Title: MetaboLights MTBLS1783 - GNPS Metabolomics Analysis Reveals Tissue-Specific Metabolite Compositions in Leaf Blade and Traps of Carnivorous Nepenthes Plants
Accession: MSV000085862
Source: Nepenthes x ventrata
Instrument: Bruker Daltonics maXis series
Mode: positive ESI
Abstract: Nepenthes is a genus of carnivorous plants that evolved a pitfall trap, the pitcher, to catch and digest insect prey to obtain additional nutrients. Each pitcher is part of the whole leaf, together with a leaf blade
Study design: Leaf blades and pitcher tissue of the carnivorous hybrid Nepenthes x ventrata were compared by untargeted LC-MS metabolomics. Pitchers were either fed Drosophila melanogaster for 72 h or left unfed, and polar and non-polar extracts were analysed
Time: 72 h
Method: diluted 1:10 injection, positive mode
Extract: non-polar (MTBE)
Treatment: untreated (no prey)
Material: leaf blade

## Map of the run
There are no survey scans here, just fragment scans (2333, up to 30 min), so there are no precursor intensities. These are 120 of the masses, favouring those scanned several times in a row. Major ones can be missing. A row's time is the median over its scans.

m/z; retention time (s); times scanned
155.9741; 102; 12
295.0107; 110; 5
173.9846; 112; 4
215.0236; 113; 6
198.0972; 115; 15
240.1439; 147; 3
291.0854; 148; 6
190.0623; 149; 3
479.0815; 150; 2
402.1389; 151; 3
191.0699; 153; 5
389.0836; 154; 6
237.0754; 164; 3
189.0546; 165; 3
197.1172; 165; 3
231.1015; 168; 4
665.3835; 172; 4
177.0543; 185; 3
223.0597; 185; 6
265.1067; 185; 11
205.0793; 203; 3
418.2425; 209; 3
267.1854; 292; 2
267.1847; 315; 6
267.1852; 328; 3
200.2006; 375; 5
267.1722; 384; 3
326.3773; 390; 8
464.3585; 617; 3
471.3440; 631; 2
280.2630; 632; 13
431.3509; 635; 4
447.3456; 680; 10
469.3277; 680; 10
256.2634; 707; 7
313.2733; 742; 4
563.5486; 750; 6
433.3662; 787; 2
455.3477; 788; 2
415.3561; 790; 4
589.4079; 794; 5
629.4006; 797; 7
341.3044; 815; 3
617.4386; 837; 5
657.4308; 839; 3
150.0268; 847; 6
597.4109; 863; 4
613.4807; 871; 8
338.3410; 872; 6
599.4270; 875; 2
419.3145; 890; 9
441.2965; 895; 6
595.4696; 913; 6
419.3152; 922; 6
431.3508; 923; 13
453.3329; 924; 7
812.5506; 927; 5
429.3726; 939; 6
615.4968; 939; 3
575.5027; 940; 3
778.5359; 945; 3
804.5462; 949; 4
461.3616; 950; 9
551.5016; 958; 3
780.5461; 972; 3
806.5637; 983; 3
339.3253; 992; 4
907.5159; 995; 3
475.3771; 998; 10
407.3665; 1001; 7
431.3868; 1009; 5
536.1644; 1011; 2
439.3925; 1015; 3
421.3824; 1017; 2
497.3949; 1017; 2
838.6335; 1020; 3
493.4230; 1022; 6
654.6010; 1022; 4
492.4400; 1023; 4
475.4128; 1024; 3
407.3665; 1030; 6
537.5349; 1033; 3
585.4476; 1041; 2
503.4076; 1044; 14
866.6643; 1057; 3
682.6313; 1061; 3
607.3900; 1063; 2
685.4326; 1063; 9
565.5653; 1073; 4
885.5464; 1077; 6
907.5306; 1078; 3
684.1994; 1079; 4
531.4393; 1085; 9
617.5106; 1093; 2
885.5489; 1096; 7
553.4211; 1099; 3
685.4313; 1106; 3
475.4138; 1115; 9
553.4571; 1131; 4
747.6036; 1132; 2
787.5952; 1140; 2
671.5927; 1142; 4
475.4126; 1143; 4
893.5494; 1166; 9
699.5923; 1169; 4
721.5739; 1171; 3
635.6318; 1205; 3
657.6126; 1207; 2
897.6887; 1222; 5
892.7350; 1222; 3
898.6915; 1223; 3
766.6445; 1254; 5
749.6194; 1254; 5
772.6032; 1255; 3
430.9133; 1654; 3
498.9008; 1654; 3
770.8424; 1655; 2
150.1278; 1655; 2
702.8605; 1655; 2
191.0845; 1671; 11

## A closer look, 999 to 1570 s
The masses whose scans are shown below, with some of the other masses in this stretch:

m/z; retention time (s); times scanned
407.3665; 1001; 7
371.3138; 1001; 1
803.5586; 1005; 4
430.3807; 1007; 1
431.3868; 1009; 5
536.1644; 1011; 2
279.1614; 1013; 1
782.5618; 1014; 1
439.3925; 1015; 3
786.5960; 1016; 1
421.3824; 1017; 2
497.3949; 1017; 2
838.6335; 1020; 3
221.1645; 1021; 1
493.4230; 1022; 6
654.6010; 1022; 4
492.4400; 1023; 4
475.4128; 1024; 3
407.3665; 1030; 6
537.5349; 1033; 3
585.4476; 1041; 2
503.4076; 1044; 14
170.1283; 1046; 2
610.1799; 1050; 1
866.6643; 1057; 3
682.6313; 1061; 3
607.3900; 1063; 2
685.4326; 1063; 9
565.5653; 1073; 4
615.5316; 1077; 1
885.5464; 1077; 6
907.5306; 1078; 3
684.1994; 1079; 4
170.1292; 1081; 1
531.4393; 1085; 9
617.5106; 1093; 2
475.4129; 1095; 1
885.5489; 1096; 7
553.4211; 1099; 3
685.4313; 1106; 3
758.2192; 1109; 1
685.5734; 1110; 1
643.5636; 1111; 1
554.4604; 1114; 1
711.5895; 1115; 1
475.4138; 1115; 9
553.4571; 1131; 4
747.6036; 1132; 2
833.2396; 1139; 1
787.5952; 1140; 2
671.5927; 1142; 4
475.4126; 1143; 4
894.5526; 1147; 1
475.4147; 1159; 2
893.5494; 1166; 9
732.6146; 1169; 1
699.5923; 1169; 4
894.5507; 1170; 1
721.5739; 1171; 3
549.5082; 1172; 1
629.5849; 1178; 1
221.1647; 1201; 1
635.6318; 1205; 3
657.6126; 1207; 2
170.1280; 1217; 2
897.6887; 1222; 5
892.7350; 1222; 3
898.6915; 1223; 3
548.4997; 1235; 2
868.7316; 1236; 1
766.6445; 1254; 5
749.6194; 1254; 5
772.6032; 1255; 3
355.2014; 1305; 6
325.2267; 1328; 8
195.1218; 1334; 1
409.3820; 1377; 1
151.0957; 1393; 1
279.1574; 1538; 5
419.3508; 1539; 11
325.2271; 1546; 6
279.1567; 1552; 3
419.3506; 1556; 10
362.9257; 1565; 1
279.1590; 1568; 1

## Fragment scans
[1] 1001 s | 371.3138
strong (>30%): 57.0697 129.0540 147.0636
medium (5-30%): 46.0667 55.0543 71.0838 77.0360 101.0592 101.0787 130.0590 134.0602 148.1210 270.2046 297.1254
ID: Ion formula C22H43O4+; adduct and structure open. (p = 0.98).
Fragment ions:
m/z 55.0543 C4H7+
m/z 57.0697 C4H9+
m/z 101.0592 C5H9O2+
m/z 129.0540 C6H9O3+

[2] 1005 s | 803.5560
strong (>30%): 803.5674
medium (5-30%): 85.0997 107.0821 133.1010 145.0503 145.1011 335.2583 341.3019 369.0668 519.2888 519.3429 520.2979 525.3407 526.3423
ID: By mass alone: 145.1011 C11H13+, 133.1010 C10H13+.

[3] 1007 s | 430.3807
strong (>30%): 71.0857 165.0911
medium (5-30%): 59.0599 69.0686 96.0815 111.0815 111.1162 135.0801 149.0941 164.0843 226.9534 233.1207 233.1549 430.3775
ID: By mass alone: 111.1162 C8H15+, 111.0815 C7H11O+, 96.0815 C6H10N+, 71.0857 C5H11+, 69.0686 C5H9+, 59.0599 C2H7N2+.

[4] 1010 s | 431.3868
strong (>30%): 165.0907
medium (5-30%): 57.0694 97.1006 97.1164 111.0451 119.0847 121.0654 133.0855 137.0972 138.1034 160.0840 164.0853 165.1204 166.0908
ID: Ion formula C29H51O2+; adduct and structure open. (p = 0.99).
Fragment ions:
m/z 57.0694 C4H9+
m/z 97.1006 C7H13+
m/z 111.0451 C6H7O2+
m/z 119.0847 C9H11+
m/z 121.0654 C8H9O+
m/z 165.0907 C10H13O2+

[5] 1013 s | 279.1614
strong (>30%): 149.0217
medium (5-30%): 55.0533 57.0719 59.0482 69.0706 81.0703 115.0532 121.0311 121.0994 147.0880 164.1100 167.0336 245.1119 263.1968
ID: By mass alone: 81.0703 C6H9+, 69.0706 C5H9+, 59.0482 C3H7O+, 55.0533 C4H7+.

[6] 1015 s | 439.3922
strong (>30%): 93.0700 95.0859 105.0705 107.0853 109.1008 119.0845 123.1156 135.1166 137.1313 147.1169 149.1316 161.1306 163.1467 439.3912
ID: Best ion formula, uncertain: C31H51O+. (p = 0.87).
Candidates for C31H50O [M+H]+, with the chance of each:
C=CC12CCC(C(=C)C)C1C1CCC3C4(C)CCC(O)C(C)(C)C4CCC3(C)C1(C)CC2: 15%
C=C(C)C(C)C=CC(C)C1CCC2(C)C3CCC4C(C)(C)C(O)CCC45CC35CCC12C: 8%
none of these: 77%
Fragment ions:
m/z 93.0700 C7H9+
m/z 95.0859 C7H11+
m/z 105.0705 C8H9+
m/z 107.0853 C8H11+
m/z 109.1008 C8H13+
m/z 119.0845 C9H11+
m/z 123.1156 C9H15+
m/z 135.1166 C10H15+
m/z 137.1313 C10H17+
m/z 147.1169 C11H15+
m/z 149.1316 C11H17+
m/z 439.3912 C31H51O+ (precursor)

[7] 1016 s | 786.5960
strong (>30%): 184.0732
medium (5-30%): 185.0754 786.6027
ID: phosphatidylcholine; PC 36:2; C44H84NO8P; [M+H]+.
Fragment ions:
m/z 184.0732 C5H15NO4P+
m/z 786.6027 C44H85NO8P+ (precursor)

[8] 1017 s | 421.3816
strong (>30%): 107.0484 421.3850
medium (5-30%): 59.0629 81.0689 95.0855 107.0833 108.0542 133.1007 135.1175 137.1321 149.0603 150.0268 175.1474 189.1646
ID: Best ion formula, uncertain: C31H49+. Another ion of the same compound would help confirm this. Much of the strong signal is not assigned to this ion.

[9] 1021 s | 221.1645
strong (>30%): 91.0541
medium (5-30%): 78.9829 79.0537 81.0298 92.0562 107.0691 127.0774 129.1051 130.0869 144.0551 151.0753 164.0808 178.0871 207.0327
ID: Ion formula C13H21N2O+; adduct and structure open. A better scan would help confirm this. (p = 0.97).
Fragment ions:
m/z 79.0537 C6H7+ loss of C7H14N2O
m/z 91.0541 C7H7+ loss of C6H14N2O

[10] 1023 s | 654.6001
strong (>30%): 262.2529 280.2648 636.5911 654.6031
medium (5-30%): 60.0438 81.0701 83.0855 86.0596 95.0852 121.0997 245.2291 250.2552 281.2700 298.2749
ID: Best ion formula, uncertain: C40H80NO5+. (p = 0.83).
Fragment ions:
m/z 60.0438 C2H6NO+
m/z 81.0701 C6H9+
m/z 83.0855 C6H11+
m/z 86.0596 C4H8NO+
m/z 95.0852 C7H11+
m/z 262.2529 C18H32N+
m/z 280.2648 C18H34NO+
m/z 298.2749 C18H36NO2+
m/z 636.5911 C40H78NO4+ loss of H2O
m/z 654.6031 C40H80NO5+ (precursor)

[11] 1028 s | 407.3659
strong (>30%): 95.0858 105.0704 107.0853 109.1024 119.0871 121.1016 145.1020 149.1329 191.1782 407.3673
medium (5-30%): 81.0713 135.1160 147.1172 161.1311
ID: Ion formula C30H47+; adduct and structure open. (p = 0.93).
Fragment ions:
m/z 95.0858 C7H11+
m/z 105.0704 C8H9+
m/z 107.0853 C8H11+
m/z 121.1016 C9H13+
m/z 135.1160 C10H15+
m/z 145.1020 C11H13+
m/z 147.1172 C11H15+
m/z 149.1329 C11H17+
m/z 191.1782 C14H23+
m/z 407.3673 C30H47+ (precursor)

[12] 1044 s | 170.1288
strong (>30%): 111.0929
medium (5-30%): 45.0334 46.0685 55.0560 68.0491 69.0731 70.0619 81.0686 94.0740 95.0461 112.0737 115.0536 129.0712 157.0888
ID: Ion formula C8H16N3O+; adduct and structure open. A better scan would help confirm this.

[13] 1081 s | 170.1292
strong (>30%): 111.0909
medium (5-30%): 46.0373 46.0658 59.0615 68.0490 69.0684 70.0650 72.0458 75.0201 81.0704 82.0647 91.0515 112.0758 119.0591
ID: Best ion formula, uncertain: C8H16N3O+. The call may need more than this one scan. (p = 0.78).
Fragment ions:
m/z 46.0658 C2H8N+ loss of C6H8N2O
m/z 59.0615 C2H7N2+ loss of C6H9NO
m/z 68.0490 C4H6N+ loss of C4H10N2O
m/z 70.0650 C4H8N+ loss of C4H8N2O
m/z 81.0704 C6H9+ loss of C2H7N3O
m/z 82.0647 C5H8N+ loss of C3H8N2O
m/z 111.0909 C6H11N2+ loss of C2H5NO
m/z 112.0758 C6H10NO+ loss of C2H6N2

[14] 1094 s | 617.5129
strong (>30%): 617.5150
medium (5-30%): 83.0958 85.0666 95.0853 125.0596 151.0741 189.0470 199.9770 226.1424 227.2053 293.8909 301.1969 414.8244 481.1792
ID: Likely formula C39H68O5 ([M+H]+, ion C39H69O5+).

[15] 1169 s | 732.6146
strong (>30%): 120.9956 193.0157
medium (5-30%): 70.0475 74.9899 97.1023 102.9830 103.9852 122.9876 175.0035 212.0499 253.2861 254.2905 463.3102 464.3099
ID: Best ion formula, uncertain: C42H86NO6S+. (p = 0.57).
Fragment ions:
m/z 74.9899 C2H3OS+
m/z 120.9956 C3H5O3S+
m/z 193.0157 C6H9O5S+
m/z 463.3102 C24H47O6S+

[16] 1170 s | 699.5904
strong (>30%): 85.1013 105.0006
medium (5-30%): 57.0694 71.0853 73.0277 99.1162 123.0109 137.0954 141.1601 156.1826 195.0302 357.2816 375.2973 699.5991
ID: Best ion formula, uncertain: C45H79O5+. A better scan would help confirm this. Much of the strong signal is not assigned to this ion.

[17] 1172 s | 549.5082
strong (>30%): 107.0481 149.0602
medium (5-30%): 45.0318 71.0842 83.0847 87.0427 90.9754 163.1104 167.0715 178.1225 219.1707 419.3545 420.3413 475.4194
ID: By mass alone: 83.0847 C6H11+.

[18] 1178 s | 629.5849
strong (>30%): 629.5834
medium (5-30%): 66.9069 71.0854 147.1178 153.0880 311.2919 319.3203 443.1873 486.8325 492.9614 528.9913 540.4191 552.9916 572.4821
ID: By mass alone: 147.1178 C11H15+, 71.0854 C5H11+.

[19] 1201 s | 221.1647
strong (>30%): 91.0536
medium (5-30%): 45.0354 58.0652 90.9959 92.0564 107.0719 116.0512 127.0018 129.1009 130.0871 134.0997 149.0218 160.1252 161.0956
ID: Best ion formula, uncertain: C13H21N2O+. (p = 0.89).
Fragment ions:
m/z 58.0652 C3H8N+ loss of C10H13NO
m/z 91.0536 C7H7+ loss of C6H14N2O
m/z 129.1009 C6H13N2O+ loss of C7H8
m/z 161.0956 C11H13O+ loss of C2H8N2

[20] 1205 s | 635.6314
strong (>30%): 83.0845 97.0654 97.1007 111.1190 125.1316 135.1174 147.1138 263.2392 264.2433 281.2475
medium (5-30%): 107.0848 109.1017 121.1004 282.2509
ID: Candidate ion formulas, none certain: C42H83O3+ 0.73. If right, neutral C42H82O3, [M+H]+. Under C42H83O3+: assigned ions: 281.2475 C18H33O2+, 135.1174 C10H15+, 125.1316 C9H17+, 121.1004 C9H13+, 109.1017 C8H13+, 107.0848 C8H11+, 97.1007 C7H13+, 97.0654 C6H9O+, 83.0845 C6H11+.

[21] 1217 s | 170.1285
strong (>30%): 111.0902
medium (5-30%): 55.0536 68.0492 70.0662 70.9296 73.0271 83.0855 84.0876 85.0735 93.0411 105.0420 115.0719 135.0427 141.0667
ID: Likely formula C8H15N3O ([M+H]+, ion C8H16N3O+).

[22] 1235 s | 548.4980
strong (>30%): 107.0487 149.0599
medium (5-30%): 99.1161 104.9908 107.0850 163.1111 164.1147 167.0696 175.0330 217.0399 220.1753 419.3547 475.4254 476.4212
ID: By mass alone: 107.0850 C8H11+, 99.1161 C7H15+.

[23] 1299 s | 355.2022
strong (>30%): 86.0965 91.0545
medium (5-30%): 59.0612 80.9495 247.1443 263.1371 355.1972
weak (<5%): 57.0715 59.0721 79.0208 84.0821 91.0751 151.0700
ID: Best ion formula, uncertain: C21H27N2O3+. A better scan would help confirm this. (p = 0.87).
Fragment ions:
m/z 59.0612 C2H7N2+
m/z 86.0965 C5H12N+
m/z 91.0545 C7H7+
m/z 91.0751 C4H11O2+
m/z 247.1443 C14H19N2O2+ loss of C7H8O
m/z 263.1371 C14H19N2O3+ loss of C7H8
m/z 355.1972 C21H27N2O3+ (precursor)

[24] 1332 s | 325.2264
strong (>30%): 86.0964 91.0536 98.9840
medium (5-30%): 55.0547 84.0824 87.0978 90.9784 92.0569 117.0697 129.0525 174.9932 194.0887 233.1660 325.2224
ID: [M]+ of C21H29N2O, probably Denatonium, CC[N+](CC)(CC(=O)Nc1c(C)cccc1C)Cc1ccccc1. (p = 0.88). Class: Carboxylic acids and derivatives.
Candidates for C21H29N2O [M]+, with the chance of each:
Denatonium, CC[N+](CC)(CC(=O)Nc1c(C)cccc1C)Cc1ccccc1: 88%
none of these: 12%
Fragment ions:
m/z 55.0547 C4H7+
m/z 86.0964 C5H12N+
m/z 91.0536 C7H7+ benzyl/tropylium
m/z 117.0697 C9H9+
m/z 233.1660 C14H21N2O+ loss of C7H8

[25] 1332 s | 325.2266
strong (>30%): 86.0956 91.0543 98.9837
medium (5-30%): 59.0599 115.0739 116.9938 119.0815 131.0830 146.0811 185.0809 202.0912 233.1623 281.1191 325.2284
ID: [M]+ of C21H29N2O, probably Denatonium, CC[N+](CC)(CC(=O)Nc1c(C)cccc1C)Cc1ccccc1. (p = 0.81). Class: Carboxylic acids and derivatives. A better scan would help confirm this.
Candidates for C21H29N2O [M]+, with the chance of each:
Denatonium, CC[N+](CC)(CC(=O)Nc1c(C)cccc1C)Cc1ccccc1: 81%
none of these: 19%
Fragment ions:
m/z 59.0599 C2H7N2+
m/z 86.0956 C5H12N+
m/z 91.0543 C7H7+ benzyl/tropylium
m/z 325.2284 C21H29N2O+ (precursor)

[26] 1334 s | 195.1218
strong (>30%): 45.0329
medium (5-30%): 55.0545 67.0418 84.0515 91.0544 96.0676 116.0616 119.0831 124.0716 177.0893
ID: Likely formula C8H18O5 ([M+H]+, ion C8H19O5+). A better scan would help confirm this. (p = 0.72).
Fragment ions:
m/z 45.0329 C2H5O+ loss of C6H14O4
m/z 55.0545 C4H7+
m/z 91.0544 C7H7+

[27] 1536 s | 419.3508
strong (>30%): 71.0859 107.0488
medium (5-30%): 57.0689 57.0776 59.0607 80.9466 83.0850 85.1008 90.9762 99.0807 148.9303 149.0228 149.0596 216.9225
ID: Likely formula C27H46O3 ([M+H]+, ion C27H47O3+). (p = 0.93).
Candidates for C27H46O3 [M+H]+, with the chance of each:
octadecyl 3-(4-hydroxyphenyl)propanoate, CCCCCCCCCCCCCCCCCCOC(=O)CCc1ccc(O)cc1: 34%
3-(4-octadecoxyphenyl)propanoic acid, CCCCCCCCCCCCCCCCCCOc1ccc(CCC(=O)O)cc1: 4%
none of these: 62%
Fragment ions:
m/z 57.0689 C4H9+
m/z 71.0859 C5H11+
m/z 83.0850 C6H11+
m/z 85.1008 C6H13+
m/z 99.0807 C6H11O+
m/z 107.0488 C7H7O+
m/z 149.0596 C9H9O2+

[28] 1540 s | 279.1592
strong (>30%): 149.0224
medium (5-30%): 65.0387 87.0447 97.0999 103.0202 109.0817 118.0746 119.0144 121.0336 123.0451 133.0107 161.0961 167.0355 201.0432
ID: Likely formula C16H22O4 ([M+H]+, ion C16H23O4+). (p = 0.93). Class: Benzene and substituted derivatives.
Fragment ions:
m/z 65.0387 C5H5+
m/z 87.0447 C4H7O2+ loss of C12H16O2
m/z 97.0999 C7H13+ loss of C9H10O4
m/z 123.0451 C7H7O2+ loss of C9H16O2
m/z 149.0224 C8H5O3+ loss of C8H18O
m/z 161.0961 C11H13O+ loss of C5H10O3

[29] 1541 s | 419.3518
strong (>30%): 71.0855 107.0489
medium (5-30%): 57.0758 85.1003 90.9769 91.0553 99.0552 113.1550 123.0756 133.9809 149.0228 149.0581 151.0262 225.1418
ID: Ion formula C27H47O3+; adduct and structure open. (p = 0.95).
Candidates for C27H46O3 [M+H]+, with the chance of each:
octadecyl 3-(4-hydroxyphenyl)propanoate, CCCCCCCCCCCCCCCCCCOC(=O)CCc1ccc(O)cc1: 14%
3-(4-hydroxyphenyl)propyl octadecanoate, CCCCCCCCCCCCCCCCCC(=O)OCCCc1ccc(O)cc1: 5%
none of these: 81%
Fragment ions:
m/z 71.0855 C5H11+
m/z 85.1003 C6H13+
m/z 91.0553 C7H7+
m/z 107.0489 C7H7O+

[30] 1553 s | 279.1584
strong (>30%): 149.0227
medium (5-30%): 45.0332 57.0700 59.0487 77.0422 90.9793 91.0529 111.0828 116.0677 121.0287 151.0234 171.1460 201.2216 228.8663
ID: Likely formula C16H22O4 ([M+H]+, ion C16H23O4+). (p = 0.91). Class: Benzene and substituted derivatives.
Candidates for C16H22O4 [M+H]+, with the chance of each:
Dibutyl phthalate, CCCCOC(=O)c1ccccc1C(=O)OCCCC: 26%
O=C1CCC2(CC1)OOC1(O2)C2CC3CC(C2)CC1C3: 12%
Diisobutyl phthalate, CC(C)COC(=O)c1ccccc1C(=O)OCC(C)C: 4%
none of these: 58%
Fragment ions:
m/z 45.0332 C2H5O+
m/z 57.0700 C4H9+
m/z 59.0487 C3H7O+
m/z 121.0287 C7H5O2+ loss of C9H18O2
m/z 149.0227 C8H5O3+ loss of C8H18O

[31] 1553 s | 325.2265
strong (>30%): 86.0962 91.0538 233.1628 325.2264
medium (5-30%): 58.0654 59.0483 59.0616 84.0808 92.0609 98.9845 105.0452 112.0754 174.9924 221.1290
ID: Level 3: C21H29N2O | [M]+ | Denatonium or isomer | c1(C)cccc(C)c1NC(=O)C[N+](CC)(CC)Cc1ccccc1.
Fragment ions:
m/z 58.0654 C3H8N+
m/z 84.0808 C5H10N+
m/z 86.0962 C5H12N+
m/z 91.0538 C7H7+
m/z 112.0754 C6H10NO+
m/z 233.1628 C14H21N2O+ loss of C7H8
m/z 325.2264 C21H29N2O+ (precursor)

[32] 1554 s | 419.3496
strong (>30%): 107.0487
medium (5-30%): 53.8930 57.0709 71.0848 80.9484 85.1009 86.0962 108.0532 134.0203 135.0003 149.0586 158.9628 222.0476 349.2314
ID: Likely formula C27H46O3 ([M+H]+, ion C27H47O3+). (p = 0.95). Class: Fatty Acyls.
Candidates for C27H46O3 [M+H]+, with the chance of each:
octadecyl 3-(4-hydroxyphenyl)propanoate, CCCCCCCCCCCCCCCCCCOC(=O)CCc1ccc(O)cc1: 23%
none of these: 77%
Fragment ions:
m/z 57.0709 C4H9+
m/z 71.0848 C5H11+
m/z 85.1009 C6H13+
m/z 107.0487 C7H7O+
m/z 149.0586 C9H9O2+

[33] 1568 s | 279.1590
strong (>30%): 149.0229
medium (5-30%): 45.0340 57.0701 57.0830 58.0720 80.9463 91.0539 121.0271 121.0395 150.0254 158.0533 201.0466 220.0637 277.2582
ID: Likely formula C16H22O4 ([M+H]+, ion C16H23O4+). (p = 0.90). Class: Benzene and substituted derivatives.
Candidates for C16H22O4 [M+H]+, with the chance of each:
Dibutyl phthalate, CCCCOC(=O)c1ccccc1C(=O)OCCCC: 10%
Diisobutyl phthalate, CC(C)COC(=O)c1ccccc1C(=O)OCC(C)C: 9%
Octyl hydrogen phthalate, CCCCCCCCOC(=O)c1ccccc1C(=O)O: 4%
none of these: 77%
Fragment ions:
m/z 45.0340 C2H5O+
m/z 57.0701 C4H9+
m/z 91.0539 C7H7+ loss of C9H16O4
m/z 121.0271 C7H5O2+ loss of C9H18O2
m/z 149.0229 C8H5O3+ loss of C8H18O

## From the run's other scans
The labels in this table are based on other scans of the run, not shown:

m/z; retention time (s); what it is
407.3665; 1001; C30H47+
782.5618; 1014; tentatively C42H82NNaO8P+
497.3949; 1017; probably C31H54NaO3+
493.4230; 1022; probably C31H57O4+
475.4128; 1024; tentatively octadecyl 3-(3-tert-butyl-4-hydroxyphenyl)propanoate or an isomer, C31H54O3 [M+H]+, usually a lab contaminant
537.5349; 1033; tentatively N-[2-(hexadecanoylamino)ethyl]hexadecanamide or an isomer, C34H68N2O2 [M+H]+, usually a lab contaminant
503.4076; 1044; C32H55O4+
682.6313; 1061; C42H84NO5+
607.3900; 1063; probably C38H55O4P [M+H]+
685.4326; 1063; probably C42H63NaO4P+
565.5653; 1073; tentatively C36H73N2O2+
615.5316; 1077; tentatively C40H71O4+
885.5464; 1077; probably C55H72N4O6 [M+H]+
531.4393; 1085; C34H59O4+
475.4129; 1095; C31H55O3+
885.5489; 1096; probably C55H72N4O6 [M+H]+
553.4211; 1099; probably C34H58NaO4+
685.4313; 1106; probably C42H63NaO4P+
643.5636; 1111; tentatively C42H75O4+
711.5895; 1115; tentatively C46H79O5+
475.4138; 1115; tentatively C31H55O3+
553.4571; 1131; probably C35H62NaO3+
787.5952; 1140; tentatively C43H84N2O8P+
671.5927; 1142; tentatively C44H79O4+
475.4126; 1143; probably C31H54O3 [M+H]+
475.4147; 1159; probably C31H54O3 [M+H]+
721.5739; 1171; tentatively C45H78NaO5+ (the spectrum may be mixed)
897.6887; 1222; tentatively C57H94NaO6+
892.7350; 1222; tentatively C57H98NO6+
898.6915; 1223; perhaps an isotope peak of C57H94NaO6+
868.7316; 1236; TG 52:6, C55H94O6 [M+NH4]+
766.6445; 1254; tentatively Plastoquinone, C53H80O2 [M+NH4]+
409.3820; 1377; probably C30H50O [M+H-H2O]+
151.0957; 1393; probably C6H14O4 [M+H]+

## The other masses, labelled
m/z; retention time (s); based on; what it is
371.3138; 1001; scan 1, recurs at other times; C22H43O4+ (perhaps background, or a peak's tail)
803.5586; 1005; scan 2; unlabelled
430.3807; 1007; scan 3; unlabelled
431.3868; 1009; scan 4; C29H51O2+
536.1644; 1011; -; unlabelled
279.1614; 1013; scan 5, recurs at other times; unlabelled (perhaps background, or a peak's tail)
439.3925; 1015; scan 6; tentatively C31H51O+
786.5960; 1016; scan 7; PC 36:2, C44H84NO8P [M+H]+
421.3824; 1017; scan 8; tentatively C31H49+ (the spectrum may be mixed)
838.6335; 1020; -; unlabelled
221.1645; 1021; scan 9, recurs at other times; probably C13H21N2O+ (perhaps background, or a peak's tail)
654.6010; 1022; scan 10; tentatively C40H80NO5+
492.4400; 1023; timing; probably [M+NH4]+ of the molecule that gives 475.4128 (C31H54O3), usually a lab contaminant
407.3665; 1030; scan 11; C30H47+
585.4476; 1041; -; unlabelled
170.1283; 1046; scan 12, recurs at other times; probably C8H16N3O+ (perhaps background, or a peak's tail)
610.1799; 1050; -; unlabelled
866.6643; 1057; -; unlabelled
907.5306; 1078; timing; probably [M+Na]+ of the molecule that gives 885.5464 (C55H72N4O6)
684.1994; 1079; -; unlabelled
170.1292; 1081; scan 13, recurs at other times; tentatively C8H16N3O+ (perhaps background, or a peak's tail)
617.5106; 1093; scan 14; probably C39H68O5 [M+H]+
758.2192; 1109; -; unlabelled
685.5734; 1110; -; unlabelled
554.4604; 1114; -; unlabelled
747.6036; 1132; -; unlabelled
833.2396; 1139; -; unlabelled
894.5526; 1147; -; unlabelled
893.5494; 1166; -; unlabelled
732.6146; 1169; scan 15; tentatively C42H86NO6S+
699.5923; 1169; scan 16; tentatively C45H79O5+ (the spectrum may be mixed)
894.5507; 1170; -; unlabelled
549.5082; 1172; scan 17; unlabelled
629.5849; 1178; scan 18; unlabelled
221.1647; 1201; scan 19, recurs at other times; tentatively C13H21N2O+ (perhaps background, or a peak's tail)
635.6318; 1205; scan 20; unlabelled
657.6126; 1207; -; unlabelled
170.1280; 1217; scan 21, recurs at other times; probably C8H15N3O [M+H]+ (perhaps background, or a peak's tail)
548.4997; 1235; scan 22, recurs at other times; unlabelled (perhaps background, or a peak's tail)
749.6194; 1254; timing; probably [M+H]+ of the molecule that gives 766.6445 (tentatively Plastoquinone)
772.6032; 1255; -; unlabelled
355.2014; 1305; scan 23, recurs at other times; tentatively C21H27N2O3+ (perhaps background, or a peak's tail)
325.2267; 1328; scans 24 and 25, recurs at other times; likely Denatonium, C21H29N2O [M]+, usually a lab contaminant (perhaps background, or a peak's tail)
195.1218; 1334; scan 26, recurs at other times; probably C8H18O5 [M+H]+ (perhaps background, or a peak's tail)
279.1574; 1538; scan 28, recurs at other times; probably C16H22O4 [M+H]+ (perhaps background, or a peak's tail)
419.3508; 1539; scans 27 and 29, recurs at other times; probably C27H46O3 [M+H]+ (perhaps background, or a peak's tail)
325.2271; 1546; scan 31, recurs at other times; tentatively Denatonium or an isomer, C21H29N2O [M]+, usually a lab contaminant (perhaps background, or a peak's tail)
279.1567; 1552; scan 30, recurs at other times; probably C16H22O4 [M+H]+ (perhaps background, or a peak's tail)
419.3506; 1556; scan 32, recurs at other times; probably C27H46O3 [M+H]+ (perhaps background, or a peak's tail)
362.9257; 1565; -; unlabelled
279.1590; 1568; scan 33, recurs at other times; probably C16H22O4 [M+H]+ (perhaps background, or a peak's tail)

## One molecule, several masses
- At 1024 s, 2 masses probably come from one molecule, tentatively octadecyl 3-(3-tert-butyl-4-hydroxyphenyl)propanoate or an isomer (C31H54O3), usually a lab contaminant: 475.4128 [M+H]+ and 492.4400 [M+NH4]+.
- At 1077 s, 2 masses probably come from one molecule, C55H72N4O6: 885.5464 [M+H]+ and 907.5306 [M+Na]+.
- At 1254 s, 2 masses probably come from one molecule, tentatively Plastoquinone (C53H80O2): 766.6445 [M+NH4]+ and 749.6194 [M+H]+.